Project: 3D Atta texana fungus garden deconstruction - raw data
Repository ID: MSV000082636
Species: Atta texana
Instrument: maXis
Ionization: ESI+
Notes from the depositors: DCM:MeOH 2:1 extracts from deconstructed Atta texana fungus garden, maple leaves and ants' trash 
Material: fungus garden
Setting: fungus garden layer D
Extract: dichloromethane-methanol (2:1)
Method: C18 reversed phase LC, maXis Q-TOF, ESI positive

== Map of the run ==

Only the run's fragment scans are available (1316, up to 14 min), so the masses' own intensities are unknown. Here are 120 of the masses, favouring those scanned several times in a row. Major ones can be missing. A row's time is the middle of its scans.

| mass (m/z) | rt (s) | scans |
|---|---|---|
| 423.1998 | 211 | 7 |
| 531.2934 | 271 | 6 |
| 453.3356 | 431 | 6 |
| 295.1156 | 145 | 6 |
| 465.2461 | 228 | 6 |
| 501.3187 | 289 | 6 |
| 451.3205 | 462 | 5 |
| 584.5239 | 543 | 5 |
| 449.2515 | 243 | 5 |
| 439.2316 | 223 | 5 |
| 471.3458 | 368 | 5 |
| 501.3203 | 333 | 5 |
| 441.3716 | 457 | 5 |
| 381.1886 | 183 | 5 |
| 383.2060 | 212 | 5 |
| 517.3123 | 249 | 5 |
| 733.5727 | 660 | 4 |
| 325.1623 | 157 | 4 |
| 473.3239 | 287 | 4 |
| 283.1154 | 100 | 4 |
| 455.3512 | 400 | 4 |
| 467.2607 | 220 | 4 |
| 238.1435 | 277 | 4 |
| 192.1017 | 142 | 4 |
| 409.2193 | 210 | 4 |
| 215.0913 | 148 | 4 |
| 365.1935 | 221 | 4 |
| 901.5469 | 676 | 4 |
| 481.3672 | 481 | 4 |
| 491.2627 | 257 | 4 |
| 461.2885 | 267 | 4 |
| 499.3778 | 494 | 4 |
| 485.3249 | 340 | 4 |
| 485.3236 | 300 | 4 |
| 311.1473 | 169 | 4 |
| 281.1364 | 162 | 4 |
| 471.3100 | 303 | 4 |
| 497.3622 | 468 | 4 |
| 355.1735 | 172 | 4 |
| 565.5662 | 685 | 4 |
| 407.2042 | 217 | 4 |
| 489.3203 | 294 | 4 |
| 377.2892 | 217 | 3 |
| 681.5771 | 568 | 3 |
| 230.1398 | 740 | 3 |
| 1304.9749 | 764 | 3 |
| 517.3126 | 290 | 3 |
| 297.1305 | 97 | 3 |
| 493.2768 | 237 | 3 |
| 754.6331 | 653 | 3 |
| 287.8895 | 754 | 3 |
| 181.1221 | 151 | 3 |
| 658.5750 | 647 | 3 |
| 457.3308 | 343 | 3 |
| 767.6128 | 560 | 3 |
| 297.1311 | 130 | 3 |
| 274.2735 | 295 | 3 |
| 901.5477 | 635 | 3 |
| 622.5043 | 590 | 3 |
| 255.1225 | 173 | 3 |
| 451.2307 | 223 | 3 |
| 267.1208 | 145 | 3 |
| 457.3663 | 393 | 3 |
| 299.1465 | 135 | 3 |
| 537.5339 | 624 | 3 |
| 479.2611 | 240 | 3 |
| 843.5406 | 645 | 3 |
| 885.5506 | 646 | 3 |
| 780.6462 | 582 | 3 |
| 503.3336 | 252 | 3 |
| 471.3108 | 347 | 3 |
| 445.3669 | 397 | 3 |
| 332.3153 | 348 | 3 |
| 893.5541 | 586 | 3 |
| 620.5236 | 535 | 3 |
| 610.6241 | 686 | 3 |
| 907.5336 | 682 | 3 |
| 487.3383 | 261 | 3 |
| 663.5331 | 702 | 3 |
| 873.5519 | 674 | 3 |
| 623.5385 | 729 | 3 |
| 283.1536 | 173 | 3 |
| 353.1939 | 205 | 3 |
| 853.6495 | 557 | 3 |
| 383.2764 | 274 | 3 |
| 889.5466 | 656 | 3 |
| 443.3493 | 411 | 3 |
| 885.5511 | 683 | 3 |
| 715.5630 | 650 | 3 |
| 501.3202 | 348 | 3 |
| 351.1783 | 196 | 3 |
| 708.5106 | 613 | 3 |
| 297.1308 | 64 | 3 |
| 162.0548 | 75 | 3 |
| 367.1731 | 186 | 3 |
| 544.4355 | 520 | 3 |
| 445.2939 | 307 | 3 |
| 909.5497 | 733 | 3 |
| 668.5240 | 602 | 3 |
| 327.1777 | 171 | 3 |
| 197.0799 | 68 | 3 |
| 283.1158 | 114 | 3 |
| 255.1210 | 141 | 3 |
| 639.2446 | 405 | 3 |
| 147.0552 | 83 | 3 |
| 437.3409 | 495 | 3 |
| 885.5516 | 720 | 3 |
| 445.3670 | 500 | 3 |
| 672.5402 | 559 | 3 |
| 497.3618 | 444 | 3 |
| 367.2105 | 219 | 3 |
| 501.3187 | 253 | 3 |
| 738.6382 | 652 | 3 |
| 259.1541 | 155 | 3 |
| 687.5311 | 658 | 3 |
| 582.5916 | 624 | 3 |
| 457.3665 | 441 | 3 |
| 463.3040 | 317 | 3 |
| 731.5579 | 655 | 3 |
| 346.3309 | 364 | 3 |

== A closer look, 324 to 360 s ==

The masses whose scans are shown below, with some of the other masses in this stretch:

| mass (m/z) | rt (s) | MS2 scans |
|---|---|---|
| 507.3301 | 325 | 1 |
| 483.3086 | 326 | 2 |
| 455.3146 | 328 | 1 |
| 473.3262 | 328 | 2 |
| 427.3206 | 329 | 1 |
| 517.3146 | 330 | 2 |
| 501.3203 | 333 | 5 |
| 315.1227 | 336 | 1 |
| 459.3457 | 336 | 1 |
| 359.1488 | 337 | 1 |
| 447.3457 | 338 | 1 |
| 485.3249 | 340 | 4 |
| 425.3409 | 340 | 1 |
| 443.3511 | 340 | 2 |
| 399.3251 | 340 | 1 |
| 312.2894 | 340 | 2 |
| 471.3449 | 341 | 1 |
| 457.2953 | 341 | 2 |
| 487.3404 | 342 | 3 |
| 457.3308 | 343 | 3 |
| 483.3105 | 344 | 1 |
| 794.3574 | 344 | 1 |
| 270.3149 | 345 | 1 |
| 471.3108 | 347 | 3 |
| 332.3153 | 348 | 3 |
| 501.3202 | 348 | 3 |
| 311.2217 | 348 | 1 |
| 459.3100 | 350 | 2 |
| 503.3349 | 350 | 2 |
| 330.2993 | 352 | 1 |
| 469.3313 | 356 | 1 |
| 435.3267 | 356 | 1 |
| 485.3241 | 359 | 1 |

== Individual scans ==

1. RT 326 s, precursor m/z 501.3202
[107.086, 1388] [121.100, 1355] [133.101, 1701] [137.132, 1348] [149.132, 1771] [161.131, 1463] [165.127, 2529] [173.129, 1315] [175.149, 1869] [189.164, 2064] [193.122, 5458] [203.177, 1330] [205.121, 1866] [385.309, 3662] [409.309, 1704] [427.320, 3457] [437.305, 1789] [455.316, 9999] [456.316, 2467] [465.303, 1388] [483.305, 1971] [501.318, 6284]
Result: Composition C30H45O6+; not identified further. Confidence 1.00.
Assigned peaks:
  m/z 501.318 C30H45O6+ (precursor)
  m/z 455.316 C29H43O4+ loss of CH2O2
  m/z 437.305 C29H41O3+ loss of CH2O2 + H2O
  m/z 427.320 C28H43O3+ loss of C2H2O3
  m/z 409.309 C28H41O2+ loss of C2H4O4
  m/z 385.309 C26H41O2+ loss of C4H4O4
  m/z 205.121 C13H17O2+
  m/z 193.122 C12H17O2+
  m/z 189.164 C14H21+
  m/z 175.149 C13H19+
  m/z 165.127 C11H17O+
  m/z 149.132 C11H17+
  m/z 137.132 C10H17+
  m/z 107.086 C8H11+

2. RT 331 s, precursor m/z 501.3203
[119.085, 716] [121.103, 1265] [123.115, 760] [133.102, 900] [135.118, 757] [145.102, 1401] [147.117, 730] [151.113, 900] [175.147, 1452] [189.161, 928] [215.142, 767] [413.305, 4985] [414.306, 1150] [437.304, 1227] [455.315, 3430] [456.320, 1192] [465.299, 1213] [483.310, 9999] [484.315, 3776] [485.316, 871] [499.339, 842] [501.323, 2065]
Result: Composition C30H45O6+; not identified further. Confidence 0.97.
Assigned peaks:
  m/z 501.323 C30H45O6+ (precursor)
  m/z 483.310 C30H43O5+ loss of H2O
  m/z 465.299 C30H41O4+ loss of 2 H2O
  m/z 455.315 C29H43O4+ loss of CH2O2
  m/z 437.304 C29H41O3+ loss of CH2O2 + H2O
  m/z 413.305 C27H41O3+ loss of C3H4O3
  m/z 215.142 C15H19O+
  m/z 175.147 C13H19+
  m/z 147.117 C11H15+
  m/z 119.085 C9H11+
Possible structures for C30H44O6 [M+H]+ (probability):
  3,19-Dihydroxy-6,23-dioxo-12-ursen-28-oic acid, CC1CCC2(C(=O)O)CCC3(C)C(=CCC4C5(C)CCC(O)C(C)(C=O)C5C(=O)CC43C)C2C1(C)O 0.20
  other 0.80

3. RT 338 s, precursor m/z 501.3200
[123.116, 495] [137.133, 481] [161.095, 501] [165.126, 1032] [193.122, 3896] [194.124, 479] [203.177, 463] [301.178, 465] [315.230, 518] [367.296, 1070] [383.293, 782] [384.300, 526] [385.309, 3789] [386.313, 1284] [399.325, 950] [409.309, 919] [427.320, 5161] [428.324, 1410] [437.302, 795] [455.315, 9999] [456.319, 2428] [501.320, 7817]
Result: C30H45O6+; most likely C30H44O6 as [M+H]+. No structure assigned. Confidence 0.98.
Assigned peaks:
  m/z 501.320 C30H45O6+ (precursor)
  m/z 455.315 C29H43O4+ loss of CH2O2
  m/z 437.302 C29H41O3+ loss of CH2O2 + H2O
  m/z 427.320 C28H43O3+ loss of C2H2O3
  m/z 409.309 C28H41O2+ loss of C2H4O4
  m/z 399.325 C27H43O2+ loss of C3H2O4
  m/z 385.309 C26H41O2+ loss of C4H4O4
  m/z 383.293 C26H39O2+ loss of C4H6O4
  m/z 315.230 C21H31O2+ loss of C9H14O4
  m/z 193.122 C12H17O2+
  m/z 165.126 C11H17O+
  m/z 161.095 C11H13O+
  m/z 137.133 C10H17+
  m/z 123.116 C9H15+

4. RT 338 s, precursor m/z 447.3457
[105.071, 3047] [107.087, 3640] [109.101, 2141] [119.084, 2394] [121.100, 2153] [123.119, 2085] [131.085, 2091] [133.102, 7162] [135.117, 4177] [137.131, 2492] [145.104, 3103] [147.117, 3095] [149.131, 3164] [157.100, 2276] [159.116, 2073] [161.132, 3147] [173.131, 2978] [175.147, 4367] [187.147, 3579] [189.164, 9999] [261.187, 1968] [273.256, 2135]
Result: Composition C28H47O4+; not identified further. Confidence 0.98.
Assigned peaks:
  m/z 189.164 C14H21+
  m/z 187.147 C14H19+
  m/z 175.147 C13H19+
  m/z 173.131 C13H17+
  m/z 161.132 C12H17+
  m/z 159.116 C12H15+
  m/z 147.117 C11H15+
  m/z 137.131 C10H17+
  m/z 131.085 C10H11+
  m/z 109.101 C8H13+
  m/z 105.071 C8H9+

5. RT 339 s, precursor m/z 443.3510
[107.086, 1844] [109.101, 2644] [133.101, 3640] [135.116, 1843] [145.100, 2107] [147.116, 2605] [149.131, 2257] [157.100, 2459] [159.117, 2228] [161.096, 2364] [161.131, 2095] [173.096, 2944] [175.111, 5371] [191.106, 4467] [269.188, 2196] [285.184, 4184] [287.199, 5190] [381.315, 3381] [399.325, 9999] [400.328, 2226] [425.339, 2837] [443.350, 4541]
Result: Composition C29H47O3+; not identified further. Confidence 1.00. Likely class: Steroids and steroid derivatives.
Assigned peaks:
  m/z 443.350 C29H47O3+ (precursor)
  m/z 425.339 C29H45O2+ loss of H2O
  m/z 399.325 C27H43O2+ loss of C2H4O
  m/z 381.315 C27H41O+ loss of C2H6O2
  m/z 287.199 C19H27O2+ loss of C10H20O
  m/z 285.184 C19H25O2+ loss of C10H22O
  m/z 269.188 C19H25O+ loss of C10H22O2
  m/z 191.106 C12H15O2+
  m/z 173.096 C12H13O+
  m/z 161.131 C12H17+
  m/z 161.096 C11H13O+
  m/z 159.117 C12H15+
  m/z 157.100 C12H13+
  m/z 147.116 C11H15+
  m/z 109.101 C8H13+
  m/z 107.086 C8H11+

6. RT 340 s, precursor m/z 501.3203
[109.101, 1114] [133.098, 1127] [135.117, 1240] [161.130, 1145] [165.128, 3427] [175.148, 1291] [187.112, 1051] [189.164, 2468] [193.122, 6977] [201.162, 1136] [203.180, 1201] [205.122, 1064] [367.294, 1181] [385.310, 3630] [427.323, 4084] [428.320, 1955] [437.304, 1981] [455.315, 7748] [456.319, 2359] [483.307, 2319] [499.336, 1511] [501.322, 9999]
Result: C30H45O6+; most likely C30H44O6 as [M+H]+. No structure assigned. Confidence 0.92.
Assigned peaks:
  m/z 501.322 C30H45O6+ (precursor)
  m/z 455.315 C29H43O4+ loss of CH2O2
  m/z 437.304 C29H41O3+ loss of CH2O2 + H2O
  m/z 385.310 C26H41O2+ loss of C4H4O4
  m/z 205.122 C13H17O2+
  m/z 203.180 C15H23+
  m/z 193.122 C12H17O2+
  m/z 189.164 C14H21+
  m/z 187.112 C13H15O+
  m/z 175.148 C13H19+
  m/z 165.128 C11H17O+
  m/z 109.101 C8H13+

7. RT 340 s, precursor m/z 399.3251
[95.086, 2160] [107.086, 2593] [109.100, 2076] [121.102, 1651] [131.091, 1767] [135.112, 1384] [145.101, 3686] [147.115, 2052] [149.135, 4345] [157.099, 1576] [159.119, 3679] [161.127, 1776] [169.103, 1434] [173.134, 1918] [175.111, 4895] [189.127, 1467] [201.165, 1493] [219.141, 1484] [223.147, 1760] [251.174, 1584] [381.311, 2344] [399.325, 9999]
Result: Composition C27H43O2+; not identified further.

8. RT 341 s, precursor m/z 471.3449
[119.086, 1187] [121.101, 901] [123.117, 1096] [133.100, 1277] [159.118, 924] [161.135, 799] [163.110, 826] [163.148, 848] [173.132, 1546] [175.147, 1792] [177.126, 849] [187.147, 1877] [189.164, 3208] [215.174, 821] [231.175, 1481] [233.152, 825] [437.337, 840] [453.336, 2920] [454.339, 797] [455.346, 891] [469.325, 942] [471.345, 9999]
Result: Composition C30H47O4+; not identified further. Confidence 1.00.
Assigned peaks:
  m/z 471.345 C30H47O4+ (precursor)
  m/z 453.336 C30H45O3+ loss of H2O
  m/z 231.175 C16H23O+
  m/z 189.164 C14H21+
  m/z 175.147 C13H19+
  m/z 173.132 C13H17+
  m/z 163.148 C12H19+
  m/z 159.118 C12H15+
  m/z 123.117 C9H15+
  m/z 119.086 C9H11+

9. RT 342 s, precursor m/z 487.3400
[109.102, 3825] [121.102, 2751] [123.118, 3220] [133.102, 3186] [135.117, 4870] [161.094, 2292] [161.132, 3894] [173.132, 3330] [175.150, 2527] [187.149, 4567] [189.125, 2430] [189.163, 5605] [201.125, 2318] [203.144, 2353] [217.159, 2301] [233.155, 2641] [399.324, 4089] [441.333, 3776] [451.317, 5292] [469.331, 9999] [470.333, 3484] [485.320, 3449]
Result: C30H47O5+; most likely C30H46O5 as [M+H]+. No structure assigned.

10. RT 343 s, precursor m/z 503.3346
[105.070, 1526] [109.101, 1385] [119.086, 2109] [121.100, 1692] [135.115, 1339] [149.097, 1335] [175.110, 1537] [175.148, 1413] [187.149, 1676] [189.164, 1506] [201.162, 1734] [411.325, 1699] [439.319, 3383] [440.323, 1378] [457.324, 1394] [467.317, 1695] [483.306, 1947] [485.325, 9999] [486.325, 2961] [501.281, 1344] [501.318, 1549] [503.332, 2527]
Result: Composition C30H47O6+; not identified further. Confidence 0.96.
Assigned peaks:
  m/z 503.332 C30H47O6+ (precursor)
  m/z 485.325 C30H45O5+ loss of H2O
  m/z 467.317 C30H43O4+ loss of 2 H2O
  m/z 439.319 C29H43O3+ loss of CH2O2 + H2O
  m/z 411.325 C28H43O2+ loss of C2H4O4
  m/z 189.164 C14H21+
  m/z 187.149 C14H19+
  m/z 175.148 C13H19+
  m/z 149.097 C10H13O+
  m/z 119.086 C9H11+
  m/z 109.101 C8H13+
  m/z 105.070 C8H9+

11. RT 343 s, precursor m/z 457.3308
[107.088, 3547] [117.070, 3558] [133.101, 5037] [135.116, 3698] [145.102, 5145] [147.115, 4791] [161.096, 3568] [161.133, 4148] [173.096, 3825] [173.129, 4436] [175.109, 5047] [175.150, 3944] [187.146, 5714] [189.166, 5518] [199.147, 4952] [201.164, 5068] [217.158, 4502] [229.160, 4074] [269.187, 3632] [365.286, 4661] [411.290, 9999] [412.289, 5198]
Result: Composition C29H45O4+; not identified further.

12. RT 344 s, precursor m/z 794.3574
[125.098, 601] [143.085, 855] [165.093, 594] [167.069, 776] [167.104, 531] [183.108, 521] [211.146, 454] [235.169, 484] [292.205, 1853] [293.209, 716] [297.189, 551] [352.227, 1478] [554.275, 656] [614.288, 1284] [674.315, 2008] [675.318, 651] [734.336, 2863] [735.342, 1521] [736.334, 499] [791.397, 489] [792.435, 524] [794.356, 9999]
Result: Precursor loses C2H4O2 to 734.336. Fragments with one fitting formula: 143.085 C11H11+.

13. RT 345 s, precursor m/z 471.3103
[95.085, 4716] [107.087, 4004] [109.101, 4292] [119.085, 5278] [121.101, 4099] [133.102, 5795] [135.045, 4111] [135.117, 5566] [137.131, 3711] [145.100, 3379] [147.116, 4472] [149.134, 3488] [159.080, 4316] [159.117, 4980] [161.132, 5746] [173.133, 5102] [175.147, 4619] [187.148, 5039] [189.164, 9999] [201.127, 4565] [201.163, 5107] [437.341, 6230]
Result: C29H43O5+; most likely C29H42O5 as [M+H]+. No structure assigned. Confidence 0.77.
Assigned peaks:
  m/z 201.163 C15H21+
  m/z 201.127 C14H17O+
  m/z 189.164 C14H21+
  m/z 187.148 C14H19+
  m/z 173.133 C13H17+
  m/z 161.132 C12H17+
  m/z 159.117 C12H15+
  m/z 159.080 C11H11O+
  m/z 147.116 C11H15+
  m/z 119.085 C9H11+
  m/z 109.101 C8H13+
  m/z 95.085 C7H11+

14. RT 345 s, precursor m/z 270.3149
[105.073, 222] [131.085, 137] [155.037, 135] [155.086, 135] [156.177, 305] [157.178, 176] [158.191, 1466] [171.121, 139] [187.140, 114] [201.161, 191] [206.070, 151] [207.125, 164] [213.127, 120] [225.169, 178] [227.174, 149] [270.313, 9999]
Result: Fragments with one fitting formula: 158.191 C10H24N+. Ranked ion formulas (unconfirmed): C18H40N+, score 0.16.

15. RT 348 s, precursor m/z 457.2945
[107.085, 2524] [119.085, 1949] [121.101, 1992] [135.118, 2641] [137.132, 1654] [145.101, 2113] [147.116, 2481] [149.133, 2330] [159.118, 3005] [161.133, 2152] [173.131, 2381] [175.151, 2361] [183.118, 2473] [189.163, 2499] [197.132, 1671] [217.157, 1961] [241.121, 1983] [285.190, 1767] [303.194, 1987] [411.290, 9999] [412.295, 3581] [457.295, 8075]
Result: Composition C28H41O5+; not identified further. Confidence 0.99.
Assigned peaks:
  m/z 457.295 C28H41O5+ (precursor)
  m/z 411.290 C27H39O3+ loss of CH2O2
  m/z 303.194 C19H27O3+ loss of C9H14O2
  m/z 197.132 C15H17+
  m/z 189.163 C14H21+
  m/z 173.131 C13H17+
  m/z 161.133 C12H17+
  m/z 149.133 C11H17+
  m/z 147.116 C11H15+
  m/z 137.132 C10H17+
  m/z 119.085 C9H11+
  m/z 107.085 C8H11+
Possible structures for C28H42O6 [M+H-H2O]+ (probability):
  Ambruticin, CCC1OC(C(C)=CC(C)C=CC2C(C)C2C=CC2OC(CC(=O)O)CC(O)C2O)CC=C1C 0.19
  other 0.81

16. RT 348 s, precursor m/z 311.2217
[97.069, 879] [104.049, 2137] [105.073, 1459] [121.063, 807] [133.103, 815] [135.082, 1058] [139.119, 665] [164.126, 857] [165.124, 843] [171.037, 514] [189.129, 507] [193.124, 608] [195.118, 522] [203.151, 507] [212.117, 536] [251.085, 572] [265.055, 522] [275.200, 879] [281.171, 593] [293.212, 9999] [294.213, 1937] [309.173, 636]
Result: C18H31O4+; most likely C18H30O4 as [M+H]+. No structure assigned. Confidence 0.81.
Assigned peaks:
  m/z 293.212 C18H29O3+ loss of H2O
  m/z 275.200 C18H27O2+ loss of 2 H2O
  m/z 195.118 C15H15+

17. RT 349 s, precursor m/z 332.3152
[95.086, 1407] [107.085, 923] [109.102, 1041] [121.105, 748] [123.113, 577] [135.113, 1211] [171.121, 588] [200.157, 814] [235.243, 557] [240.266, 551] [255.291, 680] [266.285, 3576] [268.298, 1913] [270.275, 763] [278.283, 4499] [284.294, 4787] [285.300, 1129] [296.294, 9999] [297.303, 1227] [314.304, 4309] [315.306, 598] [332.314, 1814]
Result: C19H42NO3+; most likely C19H41NO3 as [M+H]+. No structure assigned. Confidence 0.95.
Assigned peaks:
  m/z 332.314 C19H42NO3+ (precursor)
  m/z 314.304 C19H40NO2+ loss of H2O
  m/z 296.294 C19H38NO+ loss of 2 H2O
  m/z 284.294 C18H38NO+ loss of CH4O2
  m/z 278.283 C19H36N+ loss of 3 H2O
  m/z 268.298 C18H38N+ loss of CH2O2 + H2O
  m/z 266.285 C18H36N+
  m/z 235.243 C17H31+
  m/z 109.102 C8H13+
  m/z 107.085 C8H11+
  m/z 95.086 C7H11+

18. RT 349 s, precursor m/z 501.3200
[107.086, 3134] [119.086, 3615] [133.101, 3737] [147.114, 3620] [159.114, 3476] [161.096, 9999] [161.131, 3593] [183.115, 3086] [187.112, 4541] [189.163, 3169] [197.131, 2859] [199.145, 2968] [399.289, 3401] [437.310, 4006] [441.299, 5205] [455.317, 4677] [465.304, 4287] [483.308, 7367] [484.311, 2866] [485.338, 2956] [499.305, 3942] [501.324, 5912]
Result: Precursor loses H2O to 483.308, C2H4O2 to 441.299. Fragments with one fitting formula: 119.086 C9H11+, 107.086 C8H11+. Ranked ion formulas (unconfirmed): C28H46NaO6+, score 0.26.

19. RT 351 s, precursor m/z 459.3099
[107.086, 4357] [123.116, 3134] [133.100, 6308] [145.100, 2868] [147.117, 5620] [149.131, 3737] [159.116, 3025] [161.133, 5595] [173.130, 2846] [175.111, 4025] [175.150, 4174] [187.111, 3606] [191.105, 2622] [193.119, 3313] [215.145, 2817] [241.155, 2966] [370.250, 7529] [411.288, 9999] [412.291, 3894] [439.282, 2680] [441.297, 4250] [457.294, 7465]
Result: Composition C28H43O5+; not identified further. Confidence 0.98.
Assigned peaks:
  m/z 411.288 C27H39O3+ loss of CH4O2
  m/z 370.250 C24H34O3+•
  m/z 187.111 C13H15O+
  m/z 175.111 C12H15O+
  m/z 161.133 C12H17+
  m/z 159.116 C12H15+
  m/z 147.117 C11H15+
  m/z 123.116 C9H15+
  m/z 107.086 C8H11+

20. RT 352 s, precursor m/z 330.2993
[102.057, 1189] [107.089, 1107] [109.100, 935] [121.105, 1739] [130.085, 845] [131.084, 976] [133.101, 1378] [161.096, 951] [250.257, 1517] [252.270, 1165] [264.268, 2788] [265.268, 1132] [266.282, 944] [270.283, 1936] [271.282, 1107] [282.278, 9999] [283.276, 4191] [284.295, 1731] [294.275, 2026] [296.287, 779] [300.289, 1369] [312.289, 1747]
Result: Composition C19H40NO3+; not identified further. Confidence 0.99.
Assigned peaks:
  m/z 312.289 C19H38NO2+ loss of H2O
  m/z 300.289 C18H38NO2+ loss of CH2O
  m/z 284.295 C18H38NO+ loss of CH2O2
  m/z 282.278 C18H36NO+ loss of CH4O2
  m/z 264.268 C18H34N+

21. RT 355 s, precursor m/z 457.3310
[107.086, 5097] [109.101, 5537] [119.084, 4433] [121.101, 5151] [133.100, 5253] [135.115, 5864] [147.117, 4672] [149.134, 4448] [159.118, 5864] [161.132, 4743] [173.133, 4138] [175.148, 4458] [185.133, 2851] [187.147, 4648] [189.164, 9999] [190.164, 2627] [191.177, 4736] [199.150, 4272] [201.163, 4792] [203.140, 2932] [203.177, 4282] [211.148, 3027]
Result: Composition C29H45O4+; not identified further.

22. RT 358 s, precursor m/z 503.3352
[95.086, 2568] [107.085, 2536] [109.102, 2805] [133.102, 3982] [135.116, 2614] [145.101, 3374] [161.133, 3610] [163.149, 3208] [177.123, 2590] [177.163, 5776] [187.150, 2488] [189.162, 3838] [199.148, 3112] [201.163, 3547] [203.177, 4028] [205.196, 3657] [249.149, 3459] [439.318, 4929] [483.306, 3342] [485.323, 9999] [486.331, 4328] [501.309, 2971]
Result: Tentative composition C30H47O6+. Confidence 0.89.
Assigned peaks:
  m/z 486.331 C30H46O5+•
  m/z 485.323 C30H45O5+ loss of H2O
  m/z 439.318 C29H43O3+ loss of CH2O2 + H2O
  m/z 249.149 C15H21O3+
  m/z 201.163 C15H21+
  m/z 199.148 C15H19+
  m/z 177.163 C13H21+
  m/z 161.133 C12H17+
  m/z 107.085 C8H11+
  m/z 95.086 C7H11+
Possible structures for C30H46O6 [M+H]+ (probability):
  3,4-Secocucurbita-4,24-diene-3,26,29-trioic acid, CC(=CCCC(C)C1CCC2(C)C3CCC(=C(C)C(=O)O)C(CCC(=O)O)C3(C)CCC12C)C(=O)O 0.15
  other 0.85

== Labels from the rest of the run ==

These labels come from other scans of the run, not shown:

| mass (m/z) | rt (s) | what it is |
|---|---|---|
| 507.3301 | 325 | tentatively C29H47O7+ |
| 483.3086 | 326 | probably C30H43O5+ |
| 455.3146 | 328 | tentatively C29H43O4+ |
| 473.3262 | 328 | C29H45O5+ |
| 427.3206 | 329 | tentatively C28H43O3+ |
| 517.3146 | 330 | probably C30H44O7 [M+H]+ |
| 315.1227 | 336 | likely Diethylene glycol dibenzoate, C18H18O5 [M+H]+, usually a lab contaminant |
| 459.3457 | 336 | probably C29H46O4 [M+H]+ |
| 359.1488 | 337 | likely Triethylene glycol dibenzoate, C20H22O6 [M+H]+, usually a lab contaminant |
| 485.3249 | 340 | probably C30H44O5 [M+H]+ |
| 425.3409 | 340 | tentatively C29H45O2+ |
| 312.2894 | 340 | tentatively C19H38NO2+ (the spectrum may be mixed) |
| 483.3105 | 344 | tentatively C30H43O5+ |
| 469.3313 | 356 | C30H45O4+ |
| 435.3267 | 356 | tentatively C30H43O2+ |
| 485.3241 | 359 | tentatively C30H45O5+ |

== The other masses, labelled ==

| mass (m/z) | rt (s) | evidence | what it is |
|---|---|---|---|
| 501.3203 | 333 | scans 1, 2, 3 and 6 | probably C30H44O6 [M+H]+ |
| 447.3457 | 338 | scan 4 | C28H47O4+ |
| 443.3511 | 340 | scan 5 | C29H47O3+ |
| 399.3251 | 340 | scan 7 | probably C27H43O2+ |
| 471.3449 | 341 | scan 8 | C30H47O4+ |
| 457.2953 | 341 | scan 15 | C28H41O5+ |
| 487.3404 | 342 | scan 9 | probably C30H46O5 [M+H]+ |
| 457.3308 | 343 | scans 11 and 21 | probably C29H45O4+ |
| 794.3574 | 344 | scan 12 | not assigned |
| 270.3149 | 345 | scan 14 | not assigned |
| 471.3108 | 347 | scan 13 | probably C29H42O5 [M+H]+ |
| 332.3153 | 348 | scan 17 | probably C19H41NO3 [M+H]+ |
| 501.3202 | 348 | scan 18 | not assigned |
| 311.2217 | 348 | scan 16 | probably C18H30O4 [M+H]+ |
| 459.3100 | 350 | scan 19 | C28H43O5+ |
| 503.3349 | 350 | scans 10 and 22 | C30H47O6+ |
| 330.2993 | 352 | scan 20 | C19H40NO3+ |